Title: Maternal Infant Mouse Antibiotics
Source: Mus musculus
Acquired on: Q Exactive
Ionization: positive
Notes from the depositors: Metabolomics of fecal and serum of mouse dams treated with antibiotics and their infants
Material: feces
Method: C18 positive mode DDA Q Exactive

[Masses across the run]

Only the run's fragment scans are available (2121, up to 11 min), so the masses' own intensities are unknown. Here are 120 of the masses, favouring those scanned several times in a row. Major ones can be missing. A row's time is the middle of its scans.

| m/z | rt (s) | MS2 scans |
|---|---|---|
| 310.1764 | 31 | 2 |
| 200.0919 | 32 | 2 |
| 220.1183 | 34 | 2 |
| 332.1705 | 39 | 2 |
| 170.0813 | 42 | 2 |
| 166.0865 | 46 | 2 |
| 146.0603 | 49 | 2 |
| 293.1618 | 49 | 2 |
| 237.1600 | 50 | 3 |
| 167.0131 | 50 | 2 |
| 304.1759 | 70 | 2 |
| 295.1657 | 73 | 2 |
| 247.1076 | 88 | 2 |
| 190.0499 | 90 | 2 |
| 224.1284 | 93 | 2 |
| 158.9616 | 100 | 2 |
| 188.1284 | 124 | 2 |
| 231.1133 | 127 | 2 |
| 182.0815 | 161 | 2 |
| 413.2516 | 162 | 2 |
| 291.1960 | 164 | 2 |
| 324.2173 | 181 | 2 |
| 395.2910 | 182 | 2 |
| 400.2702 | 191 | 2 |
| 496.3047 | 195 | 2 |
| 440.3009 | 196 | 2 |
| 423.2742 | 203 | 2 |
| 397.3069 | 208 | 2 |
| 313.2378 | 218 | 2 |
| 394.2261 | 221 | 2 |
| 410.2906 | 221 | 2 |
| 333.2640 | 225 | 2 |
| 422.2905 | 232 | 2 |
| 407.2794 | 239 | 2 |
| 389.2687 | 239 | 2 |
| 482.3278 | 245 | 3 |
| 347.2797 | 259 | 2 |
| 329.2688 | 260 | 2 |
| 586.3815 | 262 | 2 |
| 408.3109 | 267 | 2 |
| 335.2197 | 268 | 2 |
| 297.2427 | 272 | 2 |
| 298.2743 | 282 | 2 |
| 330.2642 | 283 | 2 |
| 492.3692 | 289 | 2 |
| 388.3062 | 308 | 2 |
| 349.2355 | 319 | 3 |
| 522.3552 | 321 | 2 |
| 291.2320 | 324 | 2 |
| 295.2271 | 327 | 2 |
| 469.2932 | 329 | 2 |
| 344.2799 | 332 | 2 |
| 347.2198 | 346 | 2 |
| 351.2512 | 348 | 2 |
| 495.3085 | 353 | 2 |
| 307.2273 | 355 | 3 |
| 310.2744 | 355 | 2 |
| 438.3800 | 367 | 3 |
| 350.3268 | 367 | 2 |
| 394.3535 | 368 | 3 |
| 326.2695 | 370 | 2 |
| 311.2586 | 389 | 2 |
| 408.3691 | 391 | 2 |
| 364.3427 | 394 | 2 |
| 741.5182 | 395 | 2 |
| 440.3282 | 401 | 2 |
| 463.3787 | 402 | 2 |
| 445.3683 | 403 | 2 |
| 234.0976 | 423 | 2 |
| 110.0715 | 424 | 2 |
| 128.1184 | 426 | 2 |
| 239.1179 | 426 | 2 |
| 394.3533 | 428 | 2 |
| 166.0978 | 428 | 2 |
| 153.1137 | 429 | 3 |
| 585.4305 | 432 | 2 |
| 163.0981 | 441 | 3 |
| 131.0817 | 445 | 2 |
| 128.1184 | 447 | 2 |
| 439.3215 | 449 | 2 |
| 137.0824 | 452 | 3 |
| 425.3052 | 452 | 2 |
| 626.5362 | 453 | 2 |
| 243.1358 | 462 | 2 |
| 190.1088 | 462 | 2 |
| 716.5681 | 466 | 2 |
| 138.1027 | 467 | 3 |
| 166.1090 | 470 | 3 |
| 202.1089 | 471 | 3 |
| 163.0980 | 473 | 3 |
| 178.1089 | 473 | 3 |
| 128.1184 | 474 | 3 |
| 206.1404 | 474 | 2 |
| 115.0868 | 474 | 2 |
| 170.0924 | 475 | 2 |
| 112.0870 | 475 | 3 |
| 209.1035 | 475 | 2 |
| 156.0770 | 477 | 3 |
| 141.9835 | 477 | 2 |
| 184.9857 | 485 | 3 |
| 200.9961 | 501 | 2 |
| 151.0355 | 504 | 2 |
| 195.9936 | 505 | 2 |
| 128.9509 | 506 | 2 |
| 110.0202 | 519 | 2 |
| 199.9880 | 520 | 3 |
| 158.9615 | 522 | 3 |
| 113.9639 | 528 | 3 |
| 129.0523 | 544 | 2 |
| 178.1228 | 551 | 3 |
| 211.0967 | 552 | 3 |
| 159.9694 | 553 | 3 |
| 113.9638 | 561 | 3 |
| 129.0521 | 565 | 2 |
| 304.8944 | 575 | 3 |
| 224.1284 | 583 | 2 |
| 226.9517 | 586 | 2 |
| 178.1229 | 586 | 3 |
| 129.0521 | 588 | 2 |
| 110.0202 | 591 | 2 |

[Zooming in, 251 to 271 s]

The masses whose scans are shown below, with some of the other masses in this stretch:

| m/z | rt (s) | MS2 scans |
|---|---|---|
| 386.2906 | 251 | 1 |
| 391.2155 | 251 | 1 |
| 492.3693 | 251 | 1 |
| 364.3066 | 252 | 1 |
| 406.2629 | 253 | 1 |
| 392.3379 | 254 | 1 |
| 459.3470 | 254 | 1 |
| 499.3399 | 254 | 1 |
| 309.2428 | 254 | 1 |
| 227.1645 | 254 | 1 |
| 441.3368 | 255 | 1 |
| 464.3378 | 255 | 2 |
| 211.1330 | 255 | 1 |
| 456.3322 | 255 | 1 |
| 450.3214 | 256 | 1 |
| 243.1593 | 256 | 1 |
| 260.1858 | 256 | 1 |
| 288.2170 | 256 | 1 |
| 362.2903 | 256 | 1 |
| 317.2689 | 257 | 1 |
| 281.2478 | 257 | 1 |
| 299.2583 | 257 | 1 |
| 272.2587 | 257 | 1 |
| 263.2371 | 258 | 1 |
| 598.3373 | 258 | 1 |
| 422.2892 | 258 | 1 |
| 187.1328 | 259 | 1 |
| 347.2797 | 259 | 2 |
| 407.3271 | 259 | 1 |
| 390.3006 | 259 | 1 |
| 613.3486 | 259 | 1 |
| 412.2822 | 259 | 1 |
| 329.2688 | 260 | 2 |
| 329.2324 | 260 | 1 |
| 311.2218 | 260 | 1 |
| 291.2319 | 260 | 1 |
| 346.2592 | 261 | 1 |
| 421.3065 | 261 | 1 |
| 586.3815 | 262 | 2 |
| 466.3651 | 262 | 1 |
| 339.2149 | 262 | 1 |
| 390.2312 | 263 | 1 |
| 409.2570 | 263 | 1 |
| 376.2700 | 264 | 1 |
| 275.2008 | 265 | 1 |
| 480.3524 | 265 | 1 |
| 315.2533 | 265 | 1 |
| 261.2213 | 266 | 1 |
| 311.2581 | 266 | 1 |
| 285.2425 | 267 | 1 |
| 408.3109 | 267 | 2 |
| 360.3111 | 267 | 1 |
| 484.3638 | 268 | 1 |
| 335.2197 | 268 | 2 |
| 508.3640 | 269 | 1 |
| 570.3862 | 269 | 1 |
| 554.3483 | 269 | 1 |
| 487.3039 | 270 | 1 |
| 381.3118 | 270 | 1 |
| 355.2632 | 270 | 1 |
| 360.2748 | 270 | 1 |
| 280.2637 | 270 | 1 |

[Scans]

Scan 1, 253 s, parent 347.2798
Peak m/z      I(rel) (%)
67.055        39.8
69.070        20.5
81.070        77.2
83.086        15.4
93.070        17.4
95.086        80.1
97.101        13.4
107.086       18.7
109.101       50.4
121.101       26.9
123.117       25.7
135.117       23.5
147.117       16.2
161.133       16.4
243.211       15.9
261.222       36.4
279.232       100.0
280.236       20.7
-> C19H39O5+; most likely C19H38O5 as [M+H]+. No structure assigned. (p = 0.98).
Possible structures for C19H38O5 [M+H]+ (probability):
  methyl 9,10,18-trihydroxyoctadecanoate, COC(=O)CCCCCCCC(O)C(O)CCCCCCCCO 0.04
  9,18-dihydroxy-10-methoxyoctadecanoic acid, COC(CCCCCCCCO)C(O)CCCCCCCC(=O)O 0.04
  10,18-dihydroxy-9-methoxyoctadecanoic acid, COC(CCCCCCCC(=O)O)C(O)CCCCCCCCO 0.04
  none of these 0.88

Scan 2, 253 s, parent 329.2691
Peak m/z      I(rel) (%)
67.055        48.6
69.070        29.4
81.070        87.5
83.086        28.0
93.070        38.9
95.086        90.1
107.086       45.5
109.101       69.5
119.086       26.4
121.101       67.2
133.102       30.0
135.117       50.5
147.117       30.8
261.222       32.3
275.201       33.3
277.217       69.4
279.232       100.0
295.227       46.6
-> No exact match. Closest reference: FA 18:1;O methyl ester ([M+H-H2O]+ 295.2632), shifted by +34.0055 (+H2O2). Ion formula C19H37O4+. The scaffold is a hypothesis.

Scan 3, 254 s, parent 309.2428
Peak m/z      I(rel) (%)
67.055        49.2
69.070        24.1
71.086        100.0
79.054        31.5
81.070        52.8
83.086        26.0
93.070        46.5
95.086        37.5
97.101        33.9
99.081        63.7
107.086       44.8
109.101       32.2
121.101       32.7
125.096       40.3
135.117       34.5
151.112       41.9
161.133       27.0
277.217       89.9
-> Ion formula C19H33O3+; adduct and structure open. (p = 1.00)

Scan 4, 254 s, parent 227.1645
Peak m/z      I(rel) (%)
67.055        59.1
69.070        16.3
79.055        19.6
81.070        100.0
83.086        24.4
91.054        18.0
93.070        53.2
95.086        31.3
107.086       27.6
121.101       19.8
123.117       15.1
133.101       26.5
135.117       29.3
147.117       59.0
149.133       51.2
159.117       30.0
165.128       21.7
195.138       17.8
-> Ion formula C13H23O3+; adduct and structure open. (p = 1.00) Class: Fatty Acyls.

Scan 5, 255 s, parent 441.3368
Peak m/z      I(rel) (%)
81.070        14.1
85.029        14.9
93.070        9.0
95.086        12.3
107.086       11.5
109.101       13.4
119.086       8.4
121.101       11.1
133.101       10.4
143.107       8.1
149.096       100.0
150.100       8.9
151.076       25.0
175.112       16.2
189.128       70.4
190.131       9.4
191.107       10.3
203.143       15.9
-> Ion formula C29H45O3+; adduct and structure open. (p = 0.93)

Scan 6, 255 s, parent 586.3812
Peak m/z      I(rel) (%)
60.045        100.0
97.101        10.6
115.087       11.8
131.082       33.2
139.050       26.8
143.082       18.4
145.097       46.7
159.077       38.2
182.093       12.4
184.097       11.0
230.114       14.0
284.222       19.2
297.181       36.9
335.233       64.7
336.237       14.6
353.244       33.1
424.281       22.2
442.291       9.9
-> Ranked ion formulas (unconfirmed): C28H52N5O8+ 0.58. Top candidate: [M+H]+ of C28H51N5O8. Low-mass fragments fit 159.077 C6H11N2O3+, 145.097 C6H13N2O2+, 139.050 C6H7N2O2+, 131.082 C5H11N2O2+, 60.045 C2H6NO+.

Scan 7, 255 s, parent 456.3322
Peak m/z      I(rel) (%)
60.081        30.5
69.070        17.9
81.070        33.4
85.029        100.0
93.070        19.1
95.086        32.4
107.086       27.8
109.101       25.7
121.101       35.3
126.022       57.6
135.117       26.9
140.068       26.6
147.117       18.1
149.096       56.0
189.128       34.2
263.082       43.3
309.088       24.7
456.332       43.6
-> CAR 18:2;O2, C25H45NO6, [M+H]+; acylcarnitine by its class-specific fragments.

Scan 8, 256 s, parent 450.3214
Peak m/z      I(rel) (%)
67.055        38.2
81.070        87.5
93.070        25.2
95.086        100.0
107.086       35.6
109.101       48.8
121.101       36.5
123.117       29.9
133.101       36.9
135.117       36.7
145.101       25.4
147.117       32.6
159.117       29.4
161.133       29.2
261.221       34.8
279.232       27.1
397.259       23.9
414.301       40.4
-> Ion formula C26H44NO5+; adduct and structure open. (p = 1.00)

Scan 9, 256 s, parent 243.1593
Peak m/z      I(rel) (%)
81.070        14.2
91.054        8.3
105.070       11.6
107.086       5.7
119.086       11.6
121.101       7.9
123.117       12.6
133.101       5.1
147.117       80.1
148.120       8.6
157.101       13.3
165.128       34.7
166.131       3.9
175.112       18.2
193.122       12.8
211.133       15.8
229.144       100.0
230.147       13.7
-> Tentatively the lipid FA 12:2;O2 methyl ester (C13H22O4, [M+H]+). (p = 0.55)

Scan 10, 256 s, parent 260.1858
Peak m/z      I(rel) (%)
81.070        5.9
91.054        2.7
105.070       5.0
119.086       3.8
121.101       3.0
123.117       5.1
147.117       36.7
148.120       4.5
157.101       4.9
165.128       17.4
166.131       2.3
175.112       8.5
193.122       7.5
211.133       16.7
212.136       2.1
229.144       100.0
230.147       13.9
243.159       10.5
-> Appears at about the same time as scan 9, and together they fit one molecule, C13H22O4, as [M+H]+ there and [M+NH4]+ here. So this ion is probably C13H26NO4+.

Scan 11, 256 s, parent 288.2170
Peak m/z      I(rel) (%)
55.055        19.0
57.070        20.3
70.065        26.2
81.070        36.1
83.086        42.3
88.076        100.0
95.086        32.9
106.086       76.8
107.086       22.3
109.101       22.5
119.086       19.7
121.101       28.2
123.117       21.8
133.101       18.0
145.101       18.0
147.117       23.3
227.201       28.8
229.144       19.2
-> Ion formula C15H30NO4+; adduct and structure open. (p = 0.96)

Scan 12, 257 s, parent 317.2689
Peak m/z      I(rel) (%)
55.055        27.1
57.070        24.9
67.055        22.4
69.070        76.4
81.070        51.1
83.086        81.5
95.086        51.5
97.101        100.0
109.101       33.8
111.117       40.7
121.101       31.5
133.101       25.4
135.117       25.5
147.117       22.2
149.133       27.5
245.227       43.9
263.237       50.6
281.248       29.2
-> Level 3: related to the [M+H]+ ion of 8-hydroxy-8-(3-octyloxiran-2-yl)octanoic acid, CCCCCCCCC1OC1C(O)CCCCCCC(=O)O, with +H2 (+2.0157 Da). So [M+H]+ of C18H36O4. The scaffold is a hypothesis.

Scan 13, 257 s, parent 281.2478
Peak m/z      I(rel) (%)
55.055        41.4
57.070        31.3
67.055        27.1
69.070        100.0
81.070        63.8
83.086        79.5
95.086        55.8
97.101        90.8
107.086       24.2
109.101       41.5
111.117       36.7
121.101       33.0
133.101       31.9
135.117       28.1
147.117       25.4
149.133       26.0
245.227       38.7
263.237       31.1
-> Comes out with scan 12, and together they fit one molecule, C18H36O4, as [M+H]+ there and [M+H-2H2O]+ here. So this ion is probably C18H33O2+.

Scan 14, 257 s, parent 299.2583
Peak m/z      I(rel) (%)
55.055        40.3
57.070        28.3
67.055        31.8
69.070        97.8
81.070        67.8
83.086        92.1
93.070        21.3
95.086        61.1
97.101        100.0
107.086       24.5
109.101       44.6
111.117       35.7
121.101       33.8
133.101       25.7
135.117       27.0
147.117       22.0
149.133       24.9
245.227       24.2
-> Appears at about the same time as scan 12, and together they fit one molecule, C18H36O4, as [M+H]+ there and [M+H-H2O]+ here. The ion is then C18H35O3+.

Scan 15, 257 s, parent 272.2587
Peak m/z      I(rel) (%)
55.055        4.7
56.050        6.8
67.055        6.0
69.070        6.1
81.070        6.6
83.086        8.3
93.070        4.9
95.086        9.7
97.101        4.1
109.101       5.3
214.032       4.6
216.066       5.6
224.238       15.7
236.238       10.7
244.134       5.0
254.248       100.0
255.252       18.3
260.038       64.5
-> C16H34NO2+; most likely C16H33NO2 as [M+H]+. No structure assigned. (p = 0.98)

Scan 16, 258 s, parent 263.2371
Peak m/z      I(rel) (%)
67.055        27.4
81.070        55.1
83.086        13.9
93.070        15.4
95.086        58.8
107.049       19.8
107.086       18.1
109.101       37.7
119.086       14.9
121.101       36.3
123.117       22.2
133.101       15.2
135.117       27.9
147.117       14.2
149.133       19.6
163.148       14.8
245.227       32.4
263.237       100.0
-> Ion formula C18H31O+; adduct and structure open. (p = 0.99)

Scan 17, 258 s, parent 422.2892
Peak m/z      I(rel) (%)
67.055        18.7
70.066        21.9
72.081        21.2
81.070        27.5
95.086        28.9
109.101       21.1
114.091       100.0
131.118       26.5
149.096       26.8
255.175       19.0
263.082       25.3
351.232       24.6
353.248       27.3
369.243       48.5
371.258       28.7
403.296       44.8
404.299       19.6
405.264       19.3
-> Neutral losses: NH3 to 405.264. Low-mass fragments fit 149.096 C10H13O+, 131.118 C6H15N2O+, 114.091 C6H12NO+, 95.086 C7H11+, 81.070 C6H9+.

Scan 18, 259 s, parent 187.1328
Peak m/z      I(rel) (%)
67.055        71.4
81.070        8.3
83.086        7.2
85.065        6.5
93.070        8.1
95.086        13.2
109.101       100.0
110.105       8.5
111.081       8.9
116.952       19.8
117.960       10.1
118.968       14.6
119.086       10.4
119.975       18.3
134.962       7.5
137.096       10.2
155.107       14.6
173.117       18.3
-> C10H19O3+; most likely C10H18O3 as [M+H]+. No structure assigned. (p = 0.94).
Possible structures for C10H18O3 [M+H]+ (probability):
  Methyl 9-oxononanoate, COC(=O)CCCCCCCC=O 0.12
  none of these 0.88

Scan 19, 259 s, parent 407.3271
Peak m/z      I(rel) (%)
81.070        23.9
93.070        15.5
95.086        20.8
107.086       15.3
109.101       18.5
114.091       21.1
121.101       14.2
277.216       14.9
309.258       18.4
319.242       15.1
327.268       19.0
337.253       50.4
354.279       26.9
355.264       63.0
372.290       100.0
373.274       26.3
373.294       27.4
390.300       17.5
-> Ion formula C24H43N2O3+; adduct and structure open. This scan alone may not settle the call. (p = 0.90)

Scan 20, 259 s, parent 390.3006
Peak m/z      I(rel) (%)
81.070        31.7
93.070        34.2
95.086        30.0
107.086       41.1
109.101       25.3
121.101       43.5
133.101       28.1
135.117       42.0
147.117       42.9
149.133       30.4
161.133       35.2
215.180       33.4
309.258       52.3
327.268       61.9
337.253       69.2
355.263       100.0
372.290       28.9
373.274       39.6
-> Ion formula C24H40NO3+; adduct and structure open. (p = 0.99)

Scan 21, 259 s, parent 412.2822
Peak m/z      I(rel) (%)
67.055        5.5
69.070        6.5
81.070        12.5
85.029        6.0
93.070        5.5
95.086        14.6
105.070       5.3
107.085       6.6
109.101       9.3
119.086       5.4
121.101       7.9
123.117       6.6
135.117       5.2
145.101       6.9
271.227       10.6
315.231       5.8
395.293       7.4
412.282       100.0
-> Ion formula C24H39NNaO3+; adduct and structure open. Another ion of the same compound would help confirm this. (p = 0.95)

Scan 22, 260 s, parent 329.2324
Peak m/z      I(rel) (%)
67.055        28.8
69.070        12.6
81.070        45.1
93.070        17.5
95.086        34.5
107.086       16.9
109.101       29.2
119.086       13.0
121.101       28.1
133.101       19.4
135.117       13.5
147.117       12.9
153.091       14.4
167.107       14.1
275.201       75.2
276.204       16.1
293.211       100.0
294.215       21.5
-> Ion formula C18H33O5+; adduct and structure open. (p = 1.00)

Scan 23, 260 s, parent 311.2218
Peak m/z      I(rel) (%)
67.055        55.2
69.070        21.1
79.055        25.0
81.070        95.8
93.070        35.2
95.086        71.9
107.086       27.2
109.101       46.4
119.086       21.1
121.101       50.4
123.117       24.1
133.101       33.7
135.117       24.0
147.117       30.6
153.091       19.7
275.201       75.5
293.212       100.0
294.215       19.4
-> Ion formula C18H31O4+; adduct and structure open. (p = 1.00)

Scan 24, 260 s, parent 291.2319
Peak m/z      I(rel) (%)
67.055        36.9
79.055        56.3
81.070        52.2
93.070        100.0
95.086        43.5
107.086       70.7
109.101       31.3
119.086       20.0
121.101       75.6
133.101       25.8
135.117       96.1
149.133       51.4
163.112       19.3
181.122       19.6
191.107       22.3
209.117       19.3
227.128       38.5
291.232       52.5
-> Ion formula C19H31O2+; adduct and structure open. (p = 1.00)

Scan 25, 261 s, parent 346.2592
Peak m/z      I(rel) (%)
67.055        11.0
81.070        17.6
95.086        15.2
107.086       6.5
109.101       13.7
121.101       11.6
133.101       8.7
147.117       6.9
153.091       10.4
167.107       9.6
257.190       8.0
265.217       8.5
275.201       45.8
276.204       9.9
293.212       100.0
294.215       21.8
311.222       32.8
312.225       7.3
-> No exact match. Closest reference: alprostadil, CCCCCC(O)C=CC1C(O)CC(=O)C1CCCCCCC(=O)O ([M+NH4]+ 372.2744), shifted by -26.0157 (-C2H2). Ion C18H36NO5+, neutral C18H32O5. The formula is firmer than the structure.

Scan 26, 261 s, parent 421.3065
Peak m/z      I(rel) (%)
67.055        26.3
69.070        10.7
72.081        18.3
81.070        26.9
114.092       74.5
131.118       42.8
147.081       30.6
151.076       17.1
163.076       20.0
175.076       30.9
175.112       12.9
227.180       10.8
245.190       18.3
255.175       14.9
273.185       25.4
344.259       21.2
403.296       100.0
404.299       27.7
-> C24H41N2O4+; most likely C24H40N2O4 as [M+H]+. No structure assigned. (p = 0.83)

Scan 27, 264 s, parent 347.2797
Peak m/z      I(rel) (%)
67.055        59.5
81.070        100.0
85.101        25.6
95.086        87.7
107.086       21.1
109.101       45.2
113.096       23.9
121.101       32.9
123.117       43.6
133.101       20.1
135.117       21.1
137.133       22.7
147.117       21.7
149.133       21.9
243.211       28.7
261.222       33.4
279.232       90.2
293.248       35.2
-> C19H39O5+; most likely C19H38O5 as [M+H]+. No structure assigned. (p = 0.99)

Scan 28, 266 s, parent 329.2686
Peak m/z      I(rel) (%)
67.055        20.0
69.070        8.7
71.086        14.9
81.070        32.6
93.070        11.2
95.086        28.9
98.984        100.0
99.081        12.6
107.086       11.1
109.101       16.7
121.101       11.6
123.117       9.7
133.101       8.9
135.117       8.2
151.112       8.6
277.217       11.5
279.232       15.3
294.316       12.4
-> Ion formula C19H37O4+; adduct and structure open. (p = 1.00)

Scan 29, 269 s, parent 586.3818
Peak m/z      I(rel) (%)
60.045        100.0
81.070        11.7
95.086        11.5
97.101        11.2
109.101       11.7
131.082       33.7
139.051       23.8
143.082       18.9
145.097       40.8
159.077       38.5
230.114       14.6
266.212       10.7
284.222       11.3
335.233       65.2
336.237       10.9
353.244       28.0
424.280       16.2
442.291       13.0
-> Ion formula probably C27H56NO12+. The call may need more than this one scan.

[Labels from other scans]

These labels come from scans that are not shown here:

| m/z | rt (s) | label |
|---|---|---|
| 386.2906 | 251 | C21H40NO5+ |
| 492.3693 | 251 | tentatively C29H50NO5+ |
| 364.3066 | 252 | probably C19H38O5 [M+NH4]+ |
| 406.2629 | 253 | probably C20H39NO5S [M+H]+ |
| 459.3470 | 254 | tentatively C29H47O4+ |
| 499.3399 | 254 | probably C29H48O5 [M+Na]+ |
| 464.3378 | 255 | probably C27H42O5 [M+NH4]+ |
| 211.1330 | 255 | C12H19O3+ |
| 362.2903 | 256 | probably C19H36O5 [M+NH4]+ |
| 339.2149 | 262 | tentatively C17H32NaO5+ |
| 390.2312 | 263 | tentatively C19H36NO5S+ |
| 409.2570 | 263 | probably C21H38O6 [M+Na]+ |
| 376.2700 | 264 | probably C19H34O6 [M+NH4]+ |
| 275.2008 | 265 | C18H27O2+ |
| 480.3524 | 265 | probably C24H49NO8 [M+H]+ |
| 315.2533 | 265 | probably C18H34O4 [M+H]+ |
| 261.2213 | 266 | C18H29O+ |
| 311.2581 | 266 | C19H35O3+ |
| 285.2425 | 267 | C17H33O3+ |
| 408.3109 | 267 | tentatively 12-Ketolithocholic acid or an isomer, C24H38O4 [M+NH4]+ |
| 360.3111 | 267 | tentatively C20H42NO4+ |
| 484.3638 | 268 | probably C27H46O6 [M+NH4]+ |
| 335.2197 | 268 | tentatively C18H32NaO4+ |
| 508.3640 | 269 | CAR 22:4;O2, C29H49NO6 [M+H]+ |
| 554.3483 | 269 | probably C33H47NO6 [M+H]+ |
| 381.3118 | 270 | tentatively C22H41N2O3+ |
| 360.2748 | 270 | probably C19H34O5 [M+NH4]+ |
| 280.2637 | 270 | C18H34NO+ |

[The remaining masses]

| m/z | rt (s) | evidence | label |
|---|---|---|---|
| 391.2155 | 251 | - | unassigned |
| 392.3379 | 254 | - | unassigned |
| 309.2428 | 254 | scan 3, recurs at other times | C19H33O3+ (perhaps background, or a peak's tail) |
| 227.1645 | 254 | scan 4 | C13H23O3+ |
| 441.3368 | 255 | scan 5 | C29H45O3+ |
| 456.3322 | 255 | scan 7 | CAR 18:2;O2, C25H45NO6 [M+H]+ |
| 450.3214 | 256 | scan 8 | C26H44NO5+ |
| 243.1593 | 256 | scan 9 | tentatively FA 12:2;O2 methyl ester, C13H22O4 [M+H]+ |
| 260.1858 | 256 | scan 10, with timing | probably [M+NH4]+ of the molecule that gives 243.1593 (tentatively FA 12:2;O2 methyl ester) |
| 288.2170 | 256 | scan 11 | C15H30NO4+ |
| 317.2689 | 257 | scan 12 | probably C18H36O4 [M+H]+ |
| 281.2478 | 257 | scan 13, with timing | probably [M+H-2H2O]+ of the molecule that gives 317.2689 (C18H36O4) |
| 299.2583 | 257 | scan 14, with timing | probably [M+H-H2O]+ of the molecule that gives 317.2689 (C18H36O4) |
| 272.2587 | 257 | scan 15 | probably C16H33NO2 [M+H]+ |
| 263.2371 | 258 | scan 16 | C18H31O+ |
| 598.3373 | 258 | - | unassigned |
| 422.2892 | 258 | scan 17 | unassigned |
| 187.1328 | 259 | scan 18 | probably C10H18O3 [M+H]+ |
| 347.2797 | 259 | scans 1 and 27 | probably C19H38O5 [M+H]+ |
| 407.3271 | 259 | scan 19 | probably C24H43N2O3+ |
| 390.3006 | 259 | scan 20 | C24H40NO3+ |
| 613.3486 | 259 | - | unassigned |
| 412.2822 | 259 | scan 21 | probably C24H39NNaO3+ |
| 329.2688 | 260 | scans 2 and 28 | C19H37O4+ |
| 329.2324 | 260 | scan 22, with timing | probably [M+H]+ of the molecule that gives 346.2592 (C18H32O5) |
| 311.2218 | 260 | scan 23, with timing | probably [M+H-H2O]+ of the molecule that gives 346.2592 (C18H32O5) |
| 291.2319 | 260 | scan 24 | C19H31O2+ |
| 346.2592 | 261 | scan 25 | probably C18H32O5 [M+NH4]+ |
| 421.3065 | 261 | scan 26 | probably C24H40N2O4 [M+H]+ |
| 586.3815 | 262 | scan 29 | tentatively C27H56NO12+ |
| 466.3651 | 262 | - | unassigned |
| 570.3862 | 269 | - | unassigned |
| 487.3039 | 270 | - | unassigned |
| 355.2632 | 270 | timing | probably [M+H-2H2O]+ of the molecule that gives 408.3109 (tentatively 12-Ketolithocholic acid or an isomer) |

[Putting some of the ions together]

- At 256 s, 2 masses probably come from one molecule, tentatively FA 12:2;O2 methyl ester (C13H22O4): 243.1593 [M+H]+ and 260.1858 [M+NH4]+.
- At 257 s, 3 masses probably come from one molecule, C18H36O4: 317.2689 [M+H]+, 299.2583 [M+H-H2O]+ and 281.2478 [M+H-2H2O]+.
- At 261 s, 3 masses probably come from one molecule, C18H32O5: 346.2592 [M+NH4]+, 329.2324 [M+H]+ and 311.2218 [M+H-H2O]+.
- At 267 s, 2 masses probably come from one molecule, tentatively 12-Ketolithocholic acid or an isomer (C24H38O4): 408.3109 [M+NH4]+ and 355.2632 [M+H-2H2O]+.